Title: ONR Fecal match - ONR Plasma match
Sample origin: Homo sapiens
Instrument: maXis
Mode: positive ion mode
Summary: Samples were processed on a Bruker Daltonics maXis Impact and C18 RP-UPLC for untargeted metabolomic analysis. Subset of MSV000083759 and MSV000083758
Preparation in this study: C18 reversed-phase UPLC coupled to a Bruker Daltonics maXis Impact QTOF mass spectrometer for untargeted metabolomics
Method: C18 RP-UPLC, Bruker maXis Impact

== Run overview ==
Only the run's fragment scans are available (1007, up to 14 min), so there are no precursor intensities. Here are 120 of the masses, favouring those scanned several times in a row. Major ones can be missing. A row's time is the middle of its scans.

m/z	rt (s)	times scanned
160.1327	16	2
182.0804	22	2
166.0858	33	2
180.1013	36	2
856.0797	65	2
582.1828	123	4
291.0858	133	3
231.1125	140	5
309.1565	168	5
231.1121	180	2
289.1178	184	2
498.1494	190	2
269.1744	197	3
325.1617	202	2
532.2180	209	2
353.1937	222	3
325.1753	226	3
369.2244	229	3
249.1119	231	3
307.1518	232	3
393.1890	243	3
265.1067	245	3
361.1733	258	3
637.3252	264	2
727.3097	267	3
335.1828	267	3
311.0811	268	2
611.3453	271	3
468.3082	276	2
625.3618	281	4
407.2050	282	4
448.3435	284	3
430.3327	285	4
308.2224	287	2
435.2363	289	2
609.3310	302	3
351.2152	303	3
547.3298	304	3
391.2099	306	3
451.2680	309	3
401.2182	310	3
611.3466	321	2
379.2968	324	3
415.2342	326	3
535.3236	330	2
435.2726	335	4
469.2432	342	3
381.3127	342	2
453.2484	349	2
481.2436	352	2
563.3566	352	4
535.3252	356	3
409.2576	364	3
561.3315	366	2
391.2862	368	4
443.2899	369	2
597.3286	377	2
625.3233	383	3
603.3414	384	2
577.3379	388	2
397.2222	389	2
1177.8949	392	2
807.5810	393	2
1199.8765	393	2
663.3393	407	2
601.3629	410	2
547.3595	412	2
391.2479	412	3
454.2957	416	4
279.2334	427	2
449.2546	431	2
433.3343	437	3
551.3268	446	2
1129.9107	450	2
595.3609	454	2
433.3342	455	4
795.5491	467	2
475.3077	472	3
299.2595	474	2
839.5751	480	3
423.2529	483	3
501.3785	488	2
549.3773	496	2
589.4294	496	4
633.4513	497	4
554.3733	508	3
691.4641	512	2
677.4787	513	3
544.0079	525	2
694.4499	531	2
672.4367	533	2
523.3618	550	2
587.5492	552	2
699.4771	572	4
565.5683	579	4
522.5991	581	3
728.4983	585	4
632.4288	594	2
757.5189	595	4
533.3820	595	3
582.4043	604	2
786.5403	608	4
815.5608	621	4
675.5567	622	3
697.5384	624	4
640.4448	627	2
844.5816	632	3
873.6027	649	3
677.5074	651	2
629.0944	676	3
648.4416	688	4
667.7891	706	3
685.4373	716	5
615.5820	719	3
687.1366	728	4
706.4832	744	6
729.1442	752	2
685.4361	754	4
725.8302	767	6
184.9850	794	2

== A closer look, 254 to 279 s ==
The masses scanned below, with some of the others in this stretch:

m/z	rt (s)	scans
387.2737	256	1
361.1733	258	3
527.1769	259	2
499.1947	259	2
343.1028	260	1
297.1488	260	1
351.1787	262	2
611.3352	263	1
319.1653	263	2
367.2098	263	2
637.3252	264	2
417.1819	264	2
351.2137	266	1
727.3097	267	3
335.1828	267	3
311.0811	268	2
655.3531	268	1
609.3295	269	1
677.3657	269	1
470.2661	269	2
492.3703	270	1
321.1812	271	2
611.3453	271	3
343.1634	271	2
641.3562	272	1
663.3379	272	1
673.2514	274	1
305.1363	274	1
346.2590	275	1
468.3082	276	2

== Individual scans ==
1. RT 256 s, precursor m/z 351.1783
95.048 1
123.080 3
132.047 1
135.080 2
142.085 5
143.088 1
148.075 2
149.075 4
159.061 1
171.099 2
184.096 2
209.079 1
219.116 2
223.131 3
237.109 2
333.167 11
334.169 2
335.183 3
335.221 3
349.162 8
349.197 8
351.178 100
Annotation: Ion formula C17H28NaO6+; adduct and structure open. A better scan would help confirm this.

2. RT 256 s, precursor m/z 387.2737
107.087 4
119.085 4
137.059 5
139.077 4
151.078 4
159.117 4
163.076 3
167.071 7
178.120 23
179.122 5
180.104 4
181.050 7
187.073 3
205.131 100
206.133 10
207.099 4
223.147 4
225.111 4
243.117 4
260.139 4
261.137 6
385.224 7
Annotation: Ion formula C20H36N4NaO2+; adduct and structure open. A better scan would help confirm this. Confidence 0.92.
Assigned peaks: 205.131: C10H18N2NaO+; 178.120: C9H17NNaO+; 159.117: C12H15+

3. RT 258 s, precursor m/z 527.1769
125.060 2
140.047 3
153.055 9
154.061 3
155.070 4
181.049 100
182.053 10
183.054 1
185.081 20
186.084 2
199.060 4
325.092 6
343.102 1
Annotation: [M+H]+ of C24H30O13; a weak lead is COc1cc(C(=O)OCC2OC(Oc3cc(OC)c(OC)c(OC)c3)C(O)C(O)C2O)cc(OC)c1O or something close to it. Confidence 0.53. Class: Tannins.
Assigned peaks: 325.092: C15H17O8+; 199.060: C9H11O5+; 185.081: C9H13O4+; 181.049: C9H9O4+; 153.055: C8H9O3+
Ranked candidates for C24H30O13 [M+H]+: COc1cc(C(=O)OCC2OC(Oc3cc(OC)c(OC)c(OC)c3)C(O)C(O)C2O)cc(OC)c1O, p=12%; COc1cc(OC)c(OC2OC(COC(=O)c3cc(OC)c(O)c(OC)c3)C(O)C(O)C2O)c(OC)c1 (in silico), p=4%; something else, p=84%

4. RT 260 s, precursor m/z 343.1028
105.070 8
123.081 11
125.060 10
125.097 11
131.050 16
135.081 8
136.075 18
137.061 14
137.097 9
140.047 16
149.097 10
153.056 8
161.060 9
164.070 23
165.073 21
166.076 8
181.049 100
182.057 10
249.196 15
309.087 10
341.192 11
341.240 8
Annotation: Ion formula probably C15H19O9+. A better scan would help confirm this. Confidence 0.81.
Assigned peaks: 181.049: C9H9O4+; 161.060: C10H9O2+; 153.056: C8H9O3+; 149.097: C10H13O+; 137.097: C9H13O+; 137.061: C8H9O2+; 135.081: C9H11O+; 131.050: C9H7O+; 125.097: C8H13O+; 125.060: C7H9O2+; 123.081: C8H11O+; 105.070: C8H9+

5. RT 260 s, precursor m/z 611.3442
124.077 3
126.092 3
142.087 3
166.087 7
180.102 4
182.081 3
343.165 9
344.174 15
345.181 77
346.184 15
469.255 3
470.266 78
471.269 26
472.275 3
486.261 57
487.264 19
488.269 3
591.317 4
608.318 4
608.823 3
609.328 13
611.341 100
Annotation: Ion formula probably C33H47N4O7+. Confidence 0.64.
Assigned peaks: 611.341: C33H47N4O7+ precursor; 180.102: C10H14NO2+; 166.087: C9H12NO2+; 142.087: C7H12NO2+

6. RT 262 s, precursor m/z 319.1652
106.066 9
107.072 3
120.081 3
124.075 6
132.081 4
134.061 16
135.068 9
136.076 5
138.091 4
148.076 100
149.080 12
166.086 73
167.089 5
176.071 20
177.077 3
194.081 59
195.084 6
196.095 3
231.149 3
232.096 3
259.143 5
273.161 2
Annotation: Likely formula C17H22N2O4 ([M+H]+, ion C17H23N2O4+). Confidence 0.88.
Assigned peaks: 259.143: C15H19N2O2+ (C2H4O2 lost); 194.081: C10H12NO3+; 176.071: C10H10NO2+; 166.086: C9H12NO2+; 148.076: C9H10NO+; 138.091: C8H12NO+; 136.076: C8H10NO+; 134.061: C8H8NO+; 132.081: C9H10N+; 124.075: C7H10NO+; 106.066: C7H8N+

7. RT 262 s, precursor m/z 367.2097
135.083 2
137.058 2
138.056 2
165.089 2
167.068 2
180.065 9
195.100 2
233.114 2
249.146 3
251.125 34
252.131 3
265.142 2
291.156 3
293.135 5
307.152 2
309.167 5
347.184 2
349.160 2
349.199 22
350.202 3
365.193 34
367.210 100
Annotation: Ion formula probably C18H32NaO6+. Confidence 0.51.
Assigned peaks: 367.210: C18H32NaO6+ precursor; 349.199: C18H30NaO5+ (H2O lost); 307.152: C15H24NaO5+ (C3H8O lost); 293.135: C14H22NaO5+ (C4H10O lost); 291.156: C15H24NaO4+ (C3H8O2 lost); 251.125: C12H20NaO4+; 233.114: C12H18NaO3+; 195.100: C9H16NaO3+; 167.068: C7H12NaO3+; 165.089: C8H14NaO2+

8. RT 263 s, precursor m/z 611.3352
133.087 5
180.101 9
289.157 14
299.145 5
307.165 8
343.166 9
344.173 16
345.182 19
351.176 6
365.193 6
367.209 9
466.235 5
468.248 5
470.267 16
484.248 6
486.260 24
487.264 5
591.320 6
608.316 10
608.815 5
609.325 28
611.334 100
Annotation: No confident formula. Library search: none.

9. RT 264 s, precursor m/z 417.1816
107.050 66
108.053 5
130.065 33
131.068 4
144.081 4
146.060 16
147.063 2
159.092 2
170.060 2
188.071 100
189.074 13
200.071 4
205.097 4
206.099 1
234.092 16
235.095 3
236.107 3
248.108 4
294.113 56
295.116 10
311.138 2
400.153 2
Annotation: Likely formula C25H24N2O4 ([M+H]+, ion C25H25N2O4+). Confidence 0.99.
Assigned peaks: 294.113: C18H16NO3+; 234.092: C16H12NO+; 205.097: C11H13N2O2+; 188.071: C11H10NO2+; 146.060: C9H8NO+; 144.081: C10H10N+; 130.065: C9H8N+; 107.050: C7H7O+

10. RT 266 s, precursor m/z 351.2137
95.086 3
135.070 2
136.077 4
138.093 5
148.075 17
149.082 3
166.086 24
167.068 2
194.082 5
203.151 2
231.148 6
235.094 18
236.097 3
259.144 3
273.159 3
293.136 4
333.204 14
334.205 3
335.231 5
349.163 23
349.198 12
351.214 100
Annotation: Ion formula probably C20H31O5+. A better scan would help confirm this.

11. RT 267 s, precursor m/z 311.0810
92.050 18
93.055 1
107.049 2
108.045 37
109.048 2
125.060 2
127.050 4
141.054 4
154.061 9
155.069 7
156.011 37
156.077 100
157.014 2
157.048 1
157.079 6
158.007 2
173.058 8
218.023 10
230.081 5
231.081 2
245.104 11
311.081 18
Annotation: Ion formula C12H15N4O4S+; adduct and structure open. Confidence 1.00. Class: Benzene and substituted derivatives.
Assigned peaks: 311.081: C12H15N4O4S+ precursor; 245.104: C12H13N4O2+ (H2O2S lost); 156.077: C6H10N3O2+; 156.011: C6H6NO2S+; 154.061: C6H8N3O2+; 108.045: C6H6NO+; 92.050: C6H6N+

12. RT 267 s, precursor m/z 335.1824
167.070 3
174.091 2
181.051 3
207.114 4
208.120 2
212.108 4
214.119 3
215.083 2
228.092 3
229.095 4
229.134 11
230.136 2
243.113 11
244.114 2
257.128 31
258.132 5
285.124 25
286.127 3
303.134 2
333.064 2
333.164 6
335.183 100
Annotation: Ion formula probably C17H28NaO5+. A better scan would help confirm this.

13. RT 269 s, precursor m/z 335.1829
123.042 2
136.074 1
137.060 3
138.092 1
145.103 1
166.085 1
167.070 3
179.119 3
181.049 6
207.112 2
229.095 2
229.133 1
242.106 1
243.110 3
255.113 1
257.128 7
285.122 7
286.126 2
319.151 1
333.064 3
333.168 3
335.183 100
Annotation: Ion formula probably C17H28NaO5+. A better scan would help confirm this.

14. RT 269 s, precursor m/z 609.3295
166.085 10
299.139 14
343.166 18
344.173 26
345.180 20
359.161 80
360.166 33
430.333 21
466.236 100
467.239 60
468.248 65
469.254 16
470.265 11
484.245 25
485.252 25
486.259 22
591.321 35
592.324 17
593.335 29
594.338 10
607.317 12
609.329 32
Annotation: Likely formula C33H44N4O7 ([M+H]+, ion C33H45N4O7+). Confidence 0.96. Class: Tetrapyrroles and derivatives.
Assigned peaks: 609.329: C33H45N4O7+ precursor; 591.321: C33H43N4O6+ (H2O lost); 486.259: C26H36N3O6+; 485.252: C28H37O7+; 468.248: C26H34N3O5+

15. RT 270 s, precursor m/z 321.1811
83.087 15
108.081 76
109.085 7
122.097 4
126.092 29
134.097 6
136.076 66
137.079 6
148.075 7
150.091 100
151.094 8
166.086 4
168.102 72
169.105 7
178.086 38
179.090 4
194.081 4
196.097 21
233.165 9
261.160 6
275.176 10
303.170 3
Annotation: Likely formula C17H24N2O4 ([M+H]+, ion C17H25N2O4+). Confidence 0.91.
Assigned peaks: 275.176: C16H23N2O2+ (CH2O2 lost); 261.160: C15H21N2O2+ (C2H4O2 lost); 233.165: C14H21N2O+ (C3H4O3 lost); 196.097: C10H14NO3+; 178.086: C10H12NO2+; 168.102: C9H14NO2+; 166.086: C9H12NO2+; 150.091: C9H12NO+; 148.075: C9H10NO+; 136.076: C8H10NO+; 134.097: C9H12N+; 126.092: C7H12NO+; 122.097: C8H12N+; 108.081: C7H10N+; 83.087: C6H11+

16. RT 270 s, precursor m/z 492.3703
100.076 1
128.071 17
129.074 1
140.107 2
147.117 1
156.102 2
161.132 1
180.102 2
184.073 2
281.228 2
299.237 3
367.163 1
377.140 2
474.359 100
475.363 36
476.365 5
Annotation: Likely formula C29H49NO5 ([M+H]+, ion C29H50NO5+). Confidence 0.91. Class: Steroids and steroid derivatives.
Assigned peaks: 474.359: C29H48NO4+ (H2O lost); 128.071: C6H10NO2+

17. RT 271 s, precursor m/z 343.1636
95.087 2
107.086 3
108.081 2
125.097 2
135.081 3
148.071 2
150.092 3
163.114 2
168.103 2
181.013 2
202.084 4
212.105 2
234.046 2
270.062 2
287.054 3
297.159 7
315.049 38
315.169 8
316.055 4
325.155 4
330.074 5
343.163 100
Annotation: Elutes with scan 15, and the two masses fit one molecule, C17H24N2O4, as [M+H]+ there and [M+Na]+ here. So this ion is probably C17H24N2NaO4+.

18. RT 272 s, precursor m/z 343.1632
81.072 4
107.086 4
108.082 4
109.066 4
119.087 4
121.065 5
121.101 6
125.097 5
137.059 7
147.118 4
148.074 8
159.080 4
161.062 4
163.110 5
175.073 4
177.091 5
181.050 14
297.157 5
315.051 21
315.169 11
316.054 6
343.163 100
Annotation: Elutes with scan 15, and together they fit one molecule, C17H24N2O4, as [M+H]+ there and [M+Na]+ here. The ion is then C17H24N2NaO4+.
Assigned peaks: 343.163: C17H24N2NaO4+ precursor; 315.169: C16H24N2NaO3+ (CO lost); 297.157: C16H22N2NaO2+ (CH2O2 lost); 181.050: C9H9O4+; 161.062: C10H9O2+; 148.074: C7H11NNaO+; 147.118: C11H15+; 125.097: C8H13O+; 121.065: C8H9O+; 119.087: C9H11+; 109.066: C7H9O+; 108.082: C7H10N+; 107.086: C8H11+; 81.072: C6H9+

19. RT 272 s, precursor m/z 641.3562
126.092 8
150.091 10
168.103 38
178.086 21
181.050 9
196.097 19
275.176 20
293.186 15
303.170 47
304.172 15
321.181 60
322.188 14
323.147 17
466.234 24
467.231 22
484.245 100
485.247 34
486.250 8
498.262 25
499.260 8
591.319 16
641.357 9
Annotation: Elutes with scan 15, and the two masses fit one molecule, C17H24N2O4, as [M+H]+ there and [2M+H]+ here. The ion is then C34H49N4O8+.
Assigned peaks: 641.357: C34H49N4O8+ precursor; 591.319: C33H43N4O6+; 467.231: C25H31N4O5+; 322.188: C14H28NO7+; 196.097: C10H14NO3+; 178.086: C10H12NO2+; 168.103: C9H14NO2+; 150.091: C9H12NO+; 126.092: C7H12NO+

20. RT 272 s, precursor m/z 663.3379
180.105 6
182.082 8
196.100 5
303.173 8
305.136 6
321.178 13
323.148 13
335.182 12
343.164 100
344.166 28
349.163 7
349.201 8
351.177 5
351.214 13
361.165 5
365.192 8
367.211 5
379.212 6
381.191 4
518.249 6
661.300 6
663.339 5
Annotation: Appears at about the same time as scan 15, and the two masses fit one molecule, C17H24N2O4, as [M+H]+ there and [2M+Na]+ here. The ion is then C34H48N4NaO8+.
Assigned peaks: 663.339: C34H48N4NaO8+ precursor; 182.082: C9H12NO3+; 180.105: C10H14NO2+

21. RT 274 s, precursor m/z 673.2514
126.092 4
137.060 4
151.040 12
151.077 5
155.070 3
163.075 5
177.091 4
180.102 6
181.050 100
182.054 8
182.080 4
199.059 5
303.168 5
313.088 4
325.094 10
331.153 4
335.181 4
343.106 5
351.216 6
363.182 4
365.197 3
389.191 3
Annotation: No confident formula. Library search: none.

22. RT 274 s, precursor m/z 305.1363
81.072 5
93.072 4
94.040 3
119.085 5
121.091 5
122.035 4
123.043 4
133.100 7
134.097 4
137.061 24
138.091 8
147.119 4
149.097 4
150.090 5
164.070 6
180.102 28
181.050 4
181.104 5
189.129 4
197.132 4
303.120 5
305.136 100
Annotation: Fragments with one fitting formula: 93.072 C7H9+, 81.072 C6H9+. No confident formula. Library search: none.

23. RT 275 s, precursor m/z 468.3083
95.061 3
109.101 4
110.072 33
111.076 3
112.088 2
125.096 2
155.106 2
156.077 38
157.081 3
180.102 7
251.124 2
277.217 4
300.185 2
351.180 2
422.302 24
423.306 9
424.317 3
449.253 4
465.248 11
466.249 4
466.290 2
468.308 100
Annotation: Likely formula C24H41N3O6 ([M+H]+, ion C24H42N3O6+). Confidence 0.82. Class: Carboxylic acids and derivatives.
Assigned peaks: 468.308: C24H42N3O6+ precursor; 424.317: C23H42N3O4+ (CO2 lost); 422.302: C23H40N3O4+ (CH2O2 lost); 351.180: C19H27O6+; 300.185: C15H26NO5+; 277.217: C18H29O2+; 251.124: C9H19N2O6+; 180.102: C10H14NO2+; 156.077: C6H10N3O2+; 155.106: C9H15O2+; 125.096: C8H13O+; 112.088: C5H10N3+; 110.072: C5H8N3+; 109.101: C8H13+; 95.061: C5H7N2+
Ranked candidates for C24H41N3O6 [M+H]+: CCCCCCCCC1OOC(CCCCCCCC(=O)NC(Cc2cnc[nH]2)C(=O)O)O1 (in silico), p=12%; something else, p=88%

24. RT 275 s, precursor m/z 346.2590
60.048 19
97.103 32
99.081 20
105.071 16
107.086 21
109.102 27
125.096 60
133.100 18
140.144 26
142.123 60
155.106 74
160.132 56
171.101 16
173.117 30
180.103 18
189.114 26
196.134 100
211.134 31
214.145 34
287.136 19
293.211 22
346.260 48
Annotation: Likely formula C18H35NO5 ([M+H]+, ion C18H36NO5+). Confidence 0.81.
Assigned peaks: 346.260: C18H36NO5+ precursor; 293.211: C18H29O3+ (2 H2O + NH3 lost); 214.145: C11H20NO3+; 189.114: C9H17O4+; 180.103: C10H14NO2+; 173.117: C9H17O3+; 171.101: C9H15O3+; 160.132: C8H18NO2+; 155.106: C9H15O2+; 142.123: C8H16NO+; 140.144: C9H18N+; 133.100: C10H13+; 125.096: C8H13O+; 109.102: C8H13+; 107.086: C8H11+; 105.071: C8H9+; 99.081: C6H11O+; 97.103: C7H13+

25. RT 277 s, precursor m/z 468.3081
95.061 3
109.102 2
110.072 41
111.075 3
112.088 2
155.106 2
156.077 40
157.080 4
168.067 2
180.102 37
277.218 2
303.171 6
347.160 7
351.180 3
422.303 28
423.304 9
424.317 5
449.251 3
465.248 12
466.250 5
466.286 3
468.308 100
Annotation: Likely formula C24H41N3O6 ([M+H]+, ion C24H42N3O6+). A better scan would help confirm this. Confidence 0.76.
Assigned peaks: 468.308: C24H42N3O6+ precursor; 424.317: C23H42N3O4+ (CO2 lost); 422.303: C23H40N3O4+ (CH2O2 lost); 351.180: C19H27O6+; 277.218: C18H29O2+; 180.102: C10H14NO2+; 168.067: C8H10NO3+; 156.077: C6H10N3O2+; 155.106: C9H15O2+; 112.088: C5H10N3+; 110.072: C5H8N3+; 109.102: C8H13+; 95.061: C5H7N2+

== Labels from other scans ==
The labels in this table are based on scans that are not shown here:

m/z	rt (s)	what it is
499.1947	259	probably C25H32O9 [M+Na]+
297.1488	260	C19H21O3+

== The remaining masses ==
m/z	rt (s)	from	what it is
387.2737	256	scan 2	probably C20H36N4NaO2+
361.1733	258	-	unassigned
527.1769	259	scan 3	tentatively COc1cc(C(=O)OCC2OC(Oc3cc(OC)c(OC)c(OC)c3)C(O)C(O)C2O)cc(OC)c1O or an isomer, C24H30O13 [M+H]+
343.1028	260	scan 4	tentatively C15H19O9+
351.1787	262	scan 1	probably C17H28NaO6+
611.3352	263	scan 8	unassigned
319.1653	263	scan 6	probably C17H22N2O4 [M+H]+
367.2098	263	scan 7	tentatively C18H32NaO6+
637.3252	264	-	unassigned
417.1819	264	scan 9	probably C25H24N2O4 [M+H]+
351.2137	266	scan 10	tentatively C20H31O5+
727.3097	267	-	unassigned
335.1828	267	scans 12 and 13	tentatively C17H28NaO5+
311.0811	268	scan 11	C12H15N4O4S+
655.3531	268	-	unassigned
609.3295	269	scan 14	probably C33H44N4O7 [M+H]+
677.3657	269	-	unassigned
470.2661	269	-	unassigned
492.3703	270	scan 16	probably C29H49NO5 [M+H]+
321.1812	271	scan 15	probably C17H24N2O4 [M+H]+
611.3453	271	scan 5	tentatively C33H47N4O7+
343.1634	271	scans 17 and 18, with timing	probably [M+Na]+ of the molecule that gives 321.1812 (C17H24N2O4)
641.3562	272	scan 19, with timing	probably [2M+H]+ of the molecule that gives 321.1812 (C17H24N2O4)
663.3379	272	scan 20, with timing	probably [2M+Na]+ of the molecule that gives 321.1812 (C17H24N2O4)
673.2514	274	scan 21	unassigned
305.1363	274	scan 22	unassigned
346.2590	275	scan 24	probably C18H35NO5 [M+H]+
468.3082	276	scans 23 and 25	probably C24H41N3O6 [M+H]+

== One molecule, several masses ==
- At 271 s, 4 masses probably come from one molecule, C17H24N2O4: 321.1812 [M+H]+, 343.1634 [M+Na]+, 641.3562 [2M+H]+ and 663.3379 [2M+Na]+.